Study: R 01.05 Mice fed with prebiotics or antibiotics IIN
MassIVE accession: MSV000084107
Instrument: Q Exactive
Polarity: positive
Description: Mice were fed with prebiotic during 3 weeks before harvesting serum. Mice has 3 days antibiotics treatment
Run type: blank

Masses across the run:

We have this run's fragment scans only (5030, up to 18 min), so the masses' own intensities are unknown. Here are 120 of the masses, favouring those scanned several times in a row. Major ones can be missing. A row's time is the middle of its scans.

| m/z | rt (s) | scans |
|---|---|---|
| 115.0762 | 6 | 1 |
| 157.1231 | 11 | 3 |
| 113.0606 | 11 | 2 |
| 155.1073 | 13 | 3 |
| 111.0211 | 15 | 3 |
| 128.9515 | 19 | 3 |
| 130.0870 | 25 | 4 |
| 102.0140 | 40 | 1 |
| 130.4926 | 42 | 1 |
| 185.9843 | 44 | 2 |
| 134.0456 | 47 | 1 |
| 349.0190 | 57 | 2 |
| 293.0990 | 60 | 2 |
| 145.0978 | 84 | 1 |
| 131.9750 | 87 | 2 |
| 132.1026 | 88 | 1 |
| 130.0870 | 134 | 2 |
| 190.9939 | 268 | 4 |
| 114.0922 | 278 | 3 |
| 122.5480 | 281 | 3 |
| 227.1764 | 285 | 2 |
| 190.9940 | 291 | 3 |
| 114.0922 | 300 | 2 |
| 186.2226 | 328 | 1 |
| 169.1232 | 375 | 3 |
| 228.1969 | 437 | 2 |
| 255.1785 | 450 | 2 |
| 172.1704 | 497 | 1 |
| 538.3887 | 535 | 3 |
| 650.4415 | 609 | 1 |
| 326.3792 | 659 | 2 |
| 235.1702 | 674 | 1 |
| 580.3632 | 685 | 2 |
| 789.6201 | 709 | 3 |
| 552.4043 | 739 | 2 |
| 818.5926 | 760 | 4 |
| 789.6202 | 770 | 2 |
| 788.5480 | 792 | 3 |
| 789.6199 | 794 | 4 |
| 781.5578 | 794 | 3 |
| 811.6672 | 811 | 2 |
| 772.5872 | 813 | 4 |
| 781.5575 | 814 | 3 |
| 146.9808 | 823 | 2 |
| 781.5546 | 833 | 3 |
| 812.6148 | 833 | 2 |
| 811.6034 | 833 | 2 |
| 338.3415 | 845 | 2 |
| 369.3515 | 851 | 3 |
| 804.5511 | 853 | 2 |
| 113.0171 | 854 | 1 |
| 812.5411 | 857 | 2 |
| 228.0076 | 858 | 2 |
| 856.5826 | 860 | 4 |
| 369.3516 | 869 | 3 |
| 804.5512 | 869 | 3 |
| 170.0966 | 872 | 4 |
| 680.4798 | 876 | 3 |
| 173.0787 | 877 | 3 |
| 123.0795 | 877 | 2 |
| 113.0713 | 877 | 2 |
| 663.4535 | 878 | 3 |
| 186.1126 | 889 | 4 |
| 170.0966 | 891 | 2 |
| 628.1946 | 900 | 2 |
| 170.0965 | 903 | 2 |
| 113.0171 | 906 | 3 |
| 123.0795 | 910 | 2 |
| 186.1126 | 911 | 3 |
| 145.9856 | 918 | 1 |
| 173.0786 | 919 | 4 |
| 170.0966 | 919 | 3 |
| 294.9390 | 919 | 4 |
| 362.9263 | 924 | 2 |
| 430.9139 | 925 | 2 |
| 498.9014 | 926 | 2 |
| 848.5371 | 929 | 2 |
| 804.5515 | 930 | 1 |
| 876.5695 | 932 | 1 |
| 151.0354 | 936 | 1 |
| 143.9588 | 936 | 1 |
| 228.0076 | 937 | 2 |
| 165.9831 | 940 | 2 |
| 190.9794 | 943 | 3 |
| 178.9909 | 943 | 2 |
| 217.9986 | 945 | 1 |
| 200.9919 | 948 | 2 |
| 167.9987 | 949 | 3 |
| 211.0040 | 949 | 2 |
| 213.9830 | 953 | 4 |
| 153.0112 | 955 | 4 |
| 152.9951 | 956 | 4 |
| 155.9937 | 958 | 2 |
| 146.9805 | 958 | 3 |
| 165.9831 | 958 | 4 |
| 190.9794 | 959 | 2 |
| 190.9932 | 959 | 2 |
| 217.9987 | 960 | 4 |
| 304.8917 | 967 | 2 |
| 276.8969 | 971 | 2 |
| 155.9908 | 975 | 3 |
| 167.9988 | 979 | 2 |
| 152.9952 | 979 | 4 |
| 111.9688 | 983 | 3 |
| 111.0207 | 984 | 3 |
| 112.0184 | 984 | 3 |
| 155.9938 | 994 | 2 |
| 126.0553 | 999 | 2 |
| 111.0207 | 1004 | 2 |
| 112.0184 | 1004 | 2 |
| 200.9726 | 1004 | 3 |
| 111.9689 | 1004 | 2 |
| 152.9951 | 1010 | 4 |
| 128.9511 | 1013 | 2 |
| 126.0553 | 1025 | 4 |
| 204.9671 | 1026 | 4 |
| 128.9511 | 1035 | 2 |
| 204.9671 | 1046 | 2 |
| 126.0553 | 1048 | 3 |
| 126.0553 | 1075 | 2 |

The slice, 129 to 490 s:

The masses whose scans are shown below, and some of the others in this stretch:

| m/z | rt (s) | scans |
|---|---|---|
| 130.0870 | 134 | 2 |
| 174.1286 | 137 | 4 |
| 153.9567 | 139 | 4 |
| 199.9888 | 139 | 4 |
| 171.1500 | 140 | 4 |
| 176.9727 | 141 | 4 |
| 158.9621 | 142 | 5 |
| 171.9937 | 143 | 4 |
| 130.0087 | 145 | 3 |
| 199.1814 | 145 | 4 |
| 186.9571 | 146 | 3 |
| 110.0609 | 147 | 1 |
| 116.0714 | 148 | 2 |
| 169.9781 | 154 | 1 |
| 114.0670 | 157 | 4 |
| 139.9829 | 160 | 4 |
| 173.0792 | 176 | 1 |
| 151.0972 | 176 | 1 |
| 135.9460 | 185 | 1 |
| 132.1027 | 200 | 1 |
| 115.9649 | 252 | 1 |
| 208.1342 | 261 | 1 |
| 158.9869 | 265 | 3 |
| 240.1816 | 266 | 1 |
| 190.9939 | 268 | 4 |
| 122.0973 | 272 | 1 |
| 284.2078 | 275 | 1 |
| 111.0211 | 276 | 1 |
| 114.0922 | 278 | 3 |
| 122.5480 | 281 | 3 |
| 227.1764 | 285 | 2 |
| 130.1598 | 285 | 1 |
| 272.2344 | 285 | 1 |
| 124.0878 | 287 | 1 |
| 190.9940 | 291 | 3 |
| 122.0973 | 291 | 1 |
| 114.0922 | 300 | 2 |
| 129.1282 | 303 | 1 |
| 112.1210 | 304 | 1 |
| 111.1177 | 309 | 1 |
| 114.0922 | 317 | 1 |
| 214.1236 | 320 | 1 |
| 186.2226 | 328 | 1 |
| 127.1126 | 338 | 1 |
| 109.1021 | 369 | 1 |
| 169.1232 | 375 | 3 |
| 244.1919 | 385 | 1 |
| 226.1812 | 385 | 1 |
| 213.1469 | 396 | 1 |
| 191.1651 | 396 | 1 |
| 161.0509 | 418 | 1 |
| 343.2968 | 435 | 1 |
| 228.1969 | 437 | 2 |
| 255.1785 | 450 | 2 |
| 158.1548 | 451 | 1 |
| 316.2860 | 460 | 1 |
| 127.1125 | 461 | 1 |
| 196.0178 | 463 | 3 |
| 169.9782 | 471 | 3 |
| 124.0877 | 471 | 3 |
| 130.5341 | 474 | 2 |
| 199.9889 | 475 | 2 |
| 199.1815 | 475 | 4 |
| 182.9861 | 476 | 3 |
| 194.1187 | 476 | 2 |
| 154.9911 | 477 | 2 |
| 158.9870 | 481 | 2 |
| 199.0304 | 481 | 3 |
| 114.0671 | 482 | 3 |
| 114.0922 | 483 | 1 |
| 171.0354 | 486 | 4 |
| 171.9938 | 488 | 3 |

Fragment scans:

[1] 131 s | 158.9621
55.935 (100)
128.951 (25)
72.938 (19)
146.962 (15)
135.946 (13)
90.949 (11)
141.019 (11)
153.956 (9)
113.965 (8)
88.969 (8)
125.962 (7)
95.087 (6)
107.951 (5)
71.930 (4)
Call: Reads as salt cluster ion. Confidence 0.80.

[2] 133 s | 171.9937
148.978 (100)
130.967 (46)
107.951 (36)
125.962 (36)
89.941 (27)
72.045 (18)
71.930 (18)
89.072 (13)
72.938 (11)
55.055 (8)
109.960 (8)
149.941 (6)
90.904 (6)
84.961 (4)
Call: Reads as inorganic or metal-containing ion. Confidence 0.80.

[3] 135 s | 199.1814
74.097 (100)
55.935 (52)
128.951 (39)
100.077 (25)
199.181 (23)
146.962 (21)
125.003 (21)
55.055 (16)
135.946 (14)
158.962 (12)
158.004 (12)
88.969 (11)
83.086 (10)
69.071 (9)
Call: Best ion formula, uncertain: C11H23N2O+. Much of the strong signal is not assigned to this ion.

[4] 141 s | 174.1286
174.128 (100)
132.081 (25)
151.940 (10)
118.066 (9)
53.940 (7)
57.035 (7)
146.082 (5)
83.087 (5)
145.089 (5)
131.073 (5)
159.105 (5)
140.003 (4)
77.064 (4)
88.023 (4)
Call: Composition C12H16N+; not identified further.

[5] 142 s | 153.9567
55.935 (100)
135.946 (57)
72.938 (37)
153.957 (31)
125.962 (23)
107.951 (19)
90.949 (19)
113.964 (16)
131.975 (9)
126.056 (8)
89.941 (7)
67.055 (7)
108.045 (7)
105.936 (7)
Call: Reads as inorganic or metal-containing ion. Confidence 0.80.

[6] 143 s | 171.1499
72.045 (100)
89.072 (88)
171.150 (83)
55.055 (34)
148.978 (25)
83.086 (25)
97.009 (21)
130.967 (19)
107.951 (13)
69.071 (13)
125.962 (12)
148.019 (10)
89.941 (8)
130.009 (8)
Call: Ion C9H19N2O+, likely [M+H]+ of C9H18N2O; structure open. Confidence 0.89.
Peak assignments: 171.150 C9H19N2O+ precursor; 89.072 C3H9N2O+ (C6H10 lost); 83.086 C6H11+ (C3H8N2O lost); 72.045 C3H6NO+ (C6H13N lost); 69.071 C5H9+; 55.055 C4H7+
Candidates for C9H18N2O [M+H]+, with the chance of each: 3-Cyclohexyl-1,1-dimethylurea, CN(C)C(=O)NC1CCCCC1 37%; something else 63%

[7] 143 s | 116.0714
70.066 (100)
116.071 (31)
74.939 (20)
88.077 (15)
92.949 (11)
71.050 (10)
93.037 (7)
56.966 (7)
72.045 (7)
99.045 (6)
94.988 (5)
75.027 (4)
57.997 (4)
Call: Likely Proline, O=C(O)C1CCCN1 (C5H9NO2, [M+H]+). Confidence 0.70.
Peak assignments: 116.071 C5H10NO2+ precursor; 99.045 C5H7O2+ (NH3 lost); 88.077 C4H10NO+ (CO lost); 72.045 C3H6NO+ (C2H4O lost); 71.050 C4H7O+ (CH3NO lost); 70.066 C4H8N+ pyrrolinium (proline/pyrrolidine immonium)
Candidates for C5H9NO2 [M+H]+, with the chance of each: Proline, O=C(O)C1CCCN1 70%; something else 30%

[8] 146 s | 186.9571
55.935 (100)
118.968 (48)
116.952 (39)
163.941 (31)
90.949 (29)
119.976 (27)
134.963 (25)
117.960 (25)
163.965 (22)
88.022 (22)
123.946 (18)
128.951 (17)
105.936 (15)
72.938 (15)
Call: Reads as inorganic or metal-containing ion. Confidence 0.80.

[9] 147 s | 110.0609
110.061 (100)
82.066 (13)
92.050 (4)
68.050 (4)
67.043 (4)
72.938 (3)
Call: Ion C6H8NO+, likely [M+H]+ of C6H7NO; structure open. Confidence 0.85.
Peak assignments: 110.061 C6H8NO+ precursor; 92.050 C6H6N+ (H2O lost); 82.066 C5H8N+ (CO lost); 68.050 C4H6N+ (C2H2O lost)
Candidates for C6H7NO [M+H]+, with the chance of each: Cn1cccc1C=O 16%; something else 84%

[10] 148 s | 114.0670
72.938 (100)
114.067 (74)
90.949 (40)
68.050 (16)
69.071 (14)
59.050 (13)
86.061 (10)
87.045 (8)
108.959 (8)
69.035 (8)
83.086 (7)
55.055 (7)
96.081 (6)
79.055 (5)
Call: Best ion formula, uncertain: C4H8N3O+.

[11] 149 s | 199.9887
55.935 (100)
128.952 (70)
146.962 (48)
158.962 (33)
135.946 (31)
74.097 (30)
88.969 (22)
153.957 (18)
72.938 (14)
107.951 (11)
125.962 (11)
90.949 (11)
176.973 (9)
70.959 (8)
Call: Reads as inorganic or metal-containing ion. Confidence 0.80.

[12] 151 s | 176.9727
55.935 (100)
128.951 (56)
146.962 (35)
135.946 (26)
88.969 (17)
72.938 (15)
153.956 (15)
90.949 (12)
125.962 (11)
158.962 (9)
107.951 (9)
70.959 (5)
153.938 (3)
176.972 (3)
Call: Reads as inorganic or metal-containing ion. Confidence 0.80.

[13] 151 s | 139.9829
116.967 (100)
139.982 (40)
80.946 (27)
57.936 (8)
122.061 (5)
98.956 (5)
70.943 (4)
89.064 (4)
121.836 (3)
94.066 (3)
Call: Reads as inorganic or metal-containing ion. Confidence 0.80.

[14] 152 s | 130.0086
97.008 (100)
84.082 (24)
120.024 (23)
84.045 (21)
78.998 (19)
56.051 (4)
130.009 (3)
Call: Probably not a sample metabolite as such: aluminium adduct ion, AlC3H5NO3+. Confidence 0.52.

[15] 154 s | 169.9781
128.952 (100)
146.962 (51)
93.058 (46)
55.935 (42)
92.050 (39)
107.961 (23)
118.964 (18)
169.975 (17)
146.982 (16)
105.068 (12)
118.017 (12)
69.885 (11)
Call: Reads as inorganic or metal-containing ion. Confidence 0.80.

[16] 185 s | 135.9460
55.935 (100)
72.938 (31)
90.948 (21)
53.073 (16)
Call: Reads as inorganic or metal-containing ion. Confidence 0.80.

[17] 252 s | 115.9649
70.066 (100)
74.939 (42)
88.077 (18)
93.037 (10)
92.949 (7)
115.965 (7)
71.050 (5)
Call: No annotation.

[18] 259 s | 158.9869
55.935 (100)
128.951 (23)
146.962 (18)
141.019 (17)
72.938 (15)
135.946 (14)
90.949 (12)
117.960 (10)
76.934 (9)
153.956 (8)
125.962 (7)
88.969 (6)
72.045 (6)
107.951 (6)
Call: Reads as inorganic or metal-containing ion. Confidence 0.80.

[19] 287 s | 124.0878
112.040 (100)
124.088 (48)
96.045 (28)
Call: Best ion formula, uncertain: C6H10N3+.

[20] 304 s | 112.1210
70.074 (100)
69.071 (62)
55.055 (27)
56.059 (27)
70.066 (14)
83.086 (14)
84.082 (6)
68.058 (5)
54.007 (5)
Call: Precursor loses C3H6 to 70.074, C4H8 to 56.059.

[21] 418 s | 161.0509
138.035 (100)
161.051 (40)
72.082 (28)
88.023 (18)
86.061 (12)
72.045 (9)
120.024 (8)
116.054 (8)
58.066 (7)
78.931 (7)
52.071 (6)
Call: Unassigned.

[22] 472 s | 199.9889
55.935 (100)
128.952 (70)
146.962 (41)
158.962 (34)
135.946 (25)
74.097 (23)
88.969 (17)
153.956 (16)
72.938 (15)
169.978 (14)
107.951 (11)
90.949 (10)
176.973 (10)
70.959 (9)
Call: Reads as inorganic or metal-containing ion. Confidence 0.80.

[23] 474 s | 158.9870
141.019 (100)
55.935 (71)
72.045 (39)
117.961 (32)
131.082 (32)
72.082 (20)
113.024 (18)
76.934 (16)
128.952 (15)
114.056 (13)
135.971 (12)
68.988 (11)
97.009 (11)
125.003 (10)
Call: Not annotated.

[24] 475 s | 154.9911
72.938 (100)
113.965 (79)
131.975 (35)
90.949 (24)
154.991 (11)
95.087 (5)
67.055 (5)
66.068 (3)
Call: Reads as inorganic or metal-containing ion. Confidence 0.80.

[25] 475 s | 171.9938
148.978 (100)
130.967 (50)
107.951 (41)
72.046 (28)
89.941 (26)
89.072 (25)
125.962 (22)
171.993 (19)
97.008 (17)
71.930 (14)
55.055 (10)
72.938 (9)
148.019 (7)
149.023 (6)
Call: Reads as inorganic or metal-containing ion. Confidence 0.80.

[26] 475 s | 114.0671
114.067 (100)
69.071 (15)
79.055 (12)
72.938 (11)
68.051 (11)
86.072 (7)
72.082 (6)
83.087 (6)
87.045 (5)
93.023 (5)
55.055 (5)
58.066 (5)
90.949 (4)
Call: Composition C4H8N3O+; not identified further.

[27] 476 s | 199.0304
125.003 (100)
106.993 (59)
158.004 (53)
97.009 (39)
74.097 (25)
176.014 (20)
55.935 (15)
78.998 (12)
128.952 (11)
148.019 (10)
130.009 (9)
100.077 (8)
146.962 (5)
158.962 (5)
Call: Unassigned.

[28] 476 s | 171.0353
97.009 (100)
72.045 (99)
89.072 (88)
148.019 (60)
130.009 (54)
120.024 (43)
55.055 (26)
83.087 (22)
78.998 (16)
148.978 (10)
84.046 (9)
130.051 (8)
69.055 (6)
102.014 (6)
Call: Not annotated.

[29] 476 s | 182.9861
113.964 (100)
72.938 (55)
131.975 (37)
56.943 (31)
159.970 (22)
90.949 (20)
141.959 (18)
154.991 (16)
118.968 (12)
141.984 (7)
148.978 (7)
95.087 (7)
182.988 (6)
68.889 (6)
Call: Reads as inorganic or metal-containing ion. Confidence 0.80.

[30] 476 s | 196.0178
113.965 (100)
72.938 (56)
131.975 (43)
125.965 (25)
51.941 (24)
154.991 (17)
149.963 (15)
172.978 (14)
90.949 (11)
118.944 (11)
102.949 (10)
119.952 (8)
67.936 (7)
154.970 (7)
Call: Reads as inorganic or metal-containing ion. Confidence 0.80.

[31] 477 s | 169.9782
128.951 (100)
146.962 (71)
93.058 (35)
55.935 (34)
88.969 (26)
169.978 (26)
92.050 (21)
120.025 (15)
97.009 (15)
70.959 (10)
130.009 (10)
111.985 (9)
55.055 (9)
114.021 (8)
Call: Reads as inorganic or metal-containing ion. Confidence 0.80.

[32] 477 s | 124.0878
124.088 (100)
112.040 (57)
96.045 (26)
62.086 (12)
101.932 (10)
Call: Best ion formula, uncertain: C6H10N3+. A better scan would help confirm this.

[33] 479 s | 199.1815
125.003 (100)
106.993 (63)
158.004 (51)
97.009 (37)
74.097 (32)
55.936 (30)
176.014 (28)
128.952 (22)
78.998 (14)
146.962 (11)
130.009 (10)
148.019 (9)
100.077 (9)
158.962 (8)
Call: Best ion formula, uncertain: C11H23N2O+. Much of the strong signal is not assigned to this ion.

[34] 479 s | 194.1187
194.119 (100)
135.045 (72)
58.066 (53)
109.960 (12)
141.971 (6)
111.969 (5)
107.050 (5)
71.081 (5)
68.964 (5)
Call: Tentatively (4-carboxyphenyl)methyl-trimethylazanium, C[N+](C)(C)Cc1ccc(C(=O)O)cc1 (C11H16NO2, [M]+). Confidence 0.57.
Peak assignments: 194.119 C11H16NO2+ precursor; 135.045 C8H7O2+ (C3H9N lost); 107.050 C7H7O+ (C4H9NO lost); 58.066 C3H8N+
Candidates for C11H16NO2 [M]+, with the chance of each: (4-carboxyphenyl)methyl-trimethylazanium, C[N+](C)(C)Cc1ccc(C(=O)O)cc1 57%; (3-carboxyphenyl)methyl-trimethylazanium, C[N+](C)(C)Cc1cccc(C(=O)O)c1 6%; something else 37%

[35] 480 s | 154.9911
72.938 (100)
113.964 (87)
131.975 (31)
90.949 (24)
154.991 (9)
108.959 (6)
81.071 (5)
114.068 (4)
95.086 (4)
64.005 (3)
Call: Reads as inorganic or metal-containing ion. Confidence 0.80.

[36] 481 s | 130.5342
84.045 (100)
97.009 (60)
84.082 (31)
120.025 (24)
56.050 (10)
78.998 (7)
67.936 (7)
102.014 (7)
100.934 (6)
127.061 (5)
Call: Not annotated.

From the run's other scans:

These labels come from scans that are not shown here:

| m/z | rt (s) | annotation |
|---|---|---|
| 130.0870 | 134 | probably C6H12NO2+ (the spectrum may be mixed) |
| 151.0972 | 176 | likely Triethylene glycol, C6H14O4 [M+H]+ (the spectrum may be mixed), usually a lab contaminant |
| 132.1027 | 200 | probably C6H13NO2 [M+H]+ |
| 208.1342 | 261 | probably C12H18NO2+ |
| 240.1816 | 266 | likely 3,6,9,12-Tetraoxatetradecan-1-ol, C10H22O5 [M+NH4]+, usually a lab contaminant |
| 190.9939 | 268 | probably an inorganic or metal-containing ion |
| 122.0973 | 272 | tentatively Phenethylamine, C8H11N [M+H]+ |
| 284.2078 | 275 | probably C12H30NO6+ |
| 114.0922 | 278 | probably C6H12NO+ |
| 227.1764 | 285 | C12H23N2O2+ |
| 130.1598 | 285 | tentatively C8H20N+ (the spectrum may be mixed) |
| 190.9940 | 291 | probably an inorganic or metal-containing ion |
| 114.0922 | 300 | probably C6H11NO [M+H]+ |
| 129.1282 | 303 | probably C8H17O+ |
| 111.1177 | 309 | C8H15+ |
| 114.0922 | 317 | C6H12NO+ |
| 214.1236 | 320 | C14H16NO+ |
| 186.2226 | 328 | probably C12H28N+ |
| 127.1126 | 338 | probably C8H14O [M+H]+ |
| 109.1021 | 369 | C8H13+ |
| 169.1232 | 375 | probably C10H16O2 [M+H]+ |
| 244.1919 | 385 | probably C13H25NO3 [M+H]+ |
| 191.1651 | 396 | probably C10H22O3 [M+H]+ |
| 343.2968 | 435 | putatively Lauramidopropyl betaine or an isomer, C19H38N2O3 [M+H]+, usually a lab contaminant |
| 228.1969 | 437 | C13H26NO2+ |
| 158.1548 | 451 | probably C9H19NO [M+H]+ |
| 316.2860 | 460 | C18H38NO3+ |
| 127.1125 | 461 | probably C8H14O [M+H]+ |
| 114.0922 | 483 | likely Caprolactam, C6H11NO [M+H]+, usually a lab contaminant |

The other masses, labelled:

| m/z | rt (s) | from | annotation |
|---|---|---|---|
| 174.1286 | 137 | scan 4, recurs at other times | probably C12H16N+ (perhaps background, or a peak's tail) |
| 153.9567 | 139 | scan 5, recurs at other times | probably an inorganic or metal-containing ion (perhaps background, or a peak's tail) |
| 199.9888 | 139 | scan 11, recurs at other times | probably an inorganic or metal-containing ion (perhaps background, or a peak's tail) |
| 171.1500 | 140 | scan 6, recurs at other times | probably C9H18N2O [M+H]+ (perhaps background, or a peak's tail) |
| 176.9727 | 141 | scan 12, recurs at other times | probably an inorganic or metal-containing ion (perhaps background, or a peak's tail) |
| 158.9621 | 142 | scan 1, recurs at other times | probably a salt cluster ion (perhaps background, or a peak's tail) |
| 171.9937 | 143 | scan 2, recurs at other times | probably an inorganic or metal-containing ion (perhaps background, or a peak's tail) |
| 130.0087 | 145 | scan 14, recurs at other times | probably an aluminium adduct ion (perhaps background, or a peak's tail) |
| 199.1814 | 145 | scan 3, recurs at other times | tentatively C11H23N2O+ (the spectrum may be mixed) (perhaps background, or a peak's tail) |
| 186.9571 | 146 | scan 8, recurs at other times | probably an inorganic or metal-containing ion (perhaps background, or a peak's tail) |
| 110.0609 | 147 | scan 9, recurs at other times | probably C6H7NO [M+H]+ (perhaps background, or a peak's tail) |
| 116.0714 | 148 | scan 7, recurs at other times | likely Proline, C5H9NO2 [M+H]+ (perhaps background, or a peak's tail) |
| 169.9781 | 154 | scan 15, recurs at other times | probably an inorganic or metal-containing ion (perhaps background, or a peak's tail) |
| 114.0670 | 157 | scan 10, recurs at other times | tentatively C4H8N3O+ (perhaps background, or a peak's tail) |
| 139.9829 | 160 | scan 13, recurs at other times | probably an inorganic or metal-containing ion (perhaps background, or a peak's tail) |
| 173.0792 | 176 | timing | probably [M+Na]+ of the molecule that gives 151.0972 (likely Triethylene glycol), usually a lab contaminant |
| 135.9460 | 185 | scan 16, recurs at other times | probably an inorganic or metal-containing ion (perhaps background, or a peak's tail) |
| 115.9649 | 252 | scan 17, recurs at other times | unassigned (perhaps background, or a peak's tail) |
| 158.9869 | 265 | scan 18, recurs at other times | probably an inorganic or metal-containing ion (perhaps background, or a peak's tail) |
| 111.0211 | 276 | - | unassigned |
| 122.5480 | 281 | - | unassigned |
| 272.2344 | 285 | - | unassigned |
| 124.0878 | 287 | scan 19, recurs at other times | tentatively C6H10N3+ (perhaps background, or a peak's tail) |
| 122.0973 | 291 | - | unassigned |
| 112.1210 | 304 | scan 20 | unassigned |
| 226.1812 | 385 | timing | probably [M+H-H2O]+ of the molecule that gives 244.1919 (C13H25NO3) |
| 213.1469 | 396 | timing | probably [M+Na]+ of the molecule that gives 191.1651 (C10H22O3) |
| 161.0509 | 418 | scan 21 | unassigned |
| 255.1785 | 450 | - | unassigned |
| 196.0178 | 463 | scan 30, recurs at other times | probably an inorganic or metal-containing ion (perhaps background, or a peak's tail) |
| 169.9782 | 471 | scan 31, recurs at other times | probably an inorganic or metal-containing ion (perhaps background, or a peak's tail) |
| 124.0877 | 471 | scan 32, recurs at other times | tentatively C6H10N3+ (perhaps background, or a peak's tail) |
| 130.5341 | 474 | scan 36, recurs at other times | unassigned (perhaps background, or a peak's tail) |
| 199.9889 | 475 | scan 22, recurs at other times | probably an inorganic or metal-containing ion (perhaps background, or a peak's tail) |
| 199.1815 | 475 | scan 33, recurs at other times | tentatively C11H23N2O+ (the spectrum may be mixed) (perhaps background, or a peak's tail) |
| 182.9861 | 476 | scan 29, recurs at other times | probably an inorganic or metal-containing ion (perhaps background, or a peak's tail) |
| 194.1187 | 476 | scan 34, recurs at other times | tentatively (4-carboxyphenyl)methyl-trimethylazanium, C11H16NO2 [M]+, usually a lab contaminant (perhaps background, or a peak's tail) |
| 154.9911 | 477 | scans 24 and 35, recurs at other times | probably an inorganic or metal-containing ion (perhaps background, or a peak's tail) |
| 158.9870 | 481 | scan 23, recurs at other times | unassigned (perhaps background, or a peak's tail) |
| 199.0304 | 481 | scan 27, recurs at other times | unassigned (perhaps background, or a peak's tail) |
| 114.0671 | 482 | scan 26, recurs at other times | probably C4H8N3O+ (perhaps background, or a peak's tail) |
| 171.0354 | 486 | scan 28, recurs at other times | unassigned (perhaps background, or a peak's tail) |
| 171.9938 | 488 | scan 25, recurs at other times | probably an inorganic or metal-containing ion (perhaps background, or a peak's tail) |

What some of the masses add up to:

- At 176 s, 2 masses probably come from one molecule, likely Triethylene glycol (C6H14O4), usually a lab contaminant: 151.0972 [M+H]+ and 173.0792 [M+Na]+.
- At 385 s, 2 masses probably come from one molecule, C13H25NO3: 244.1919 [M+H]+ and 226.1812 [M+H-H2O]+.
- At 396 s, 2 masses probably come from one molecule, C10H22O3: 191.1651 [M+H]+ and 213.1469 [M+Na]+.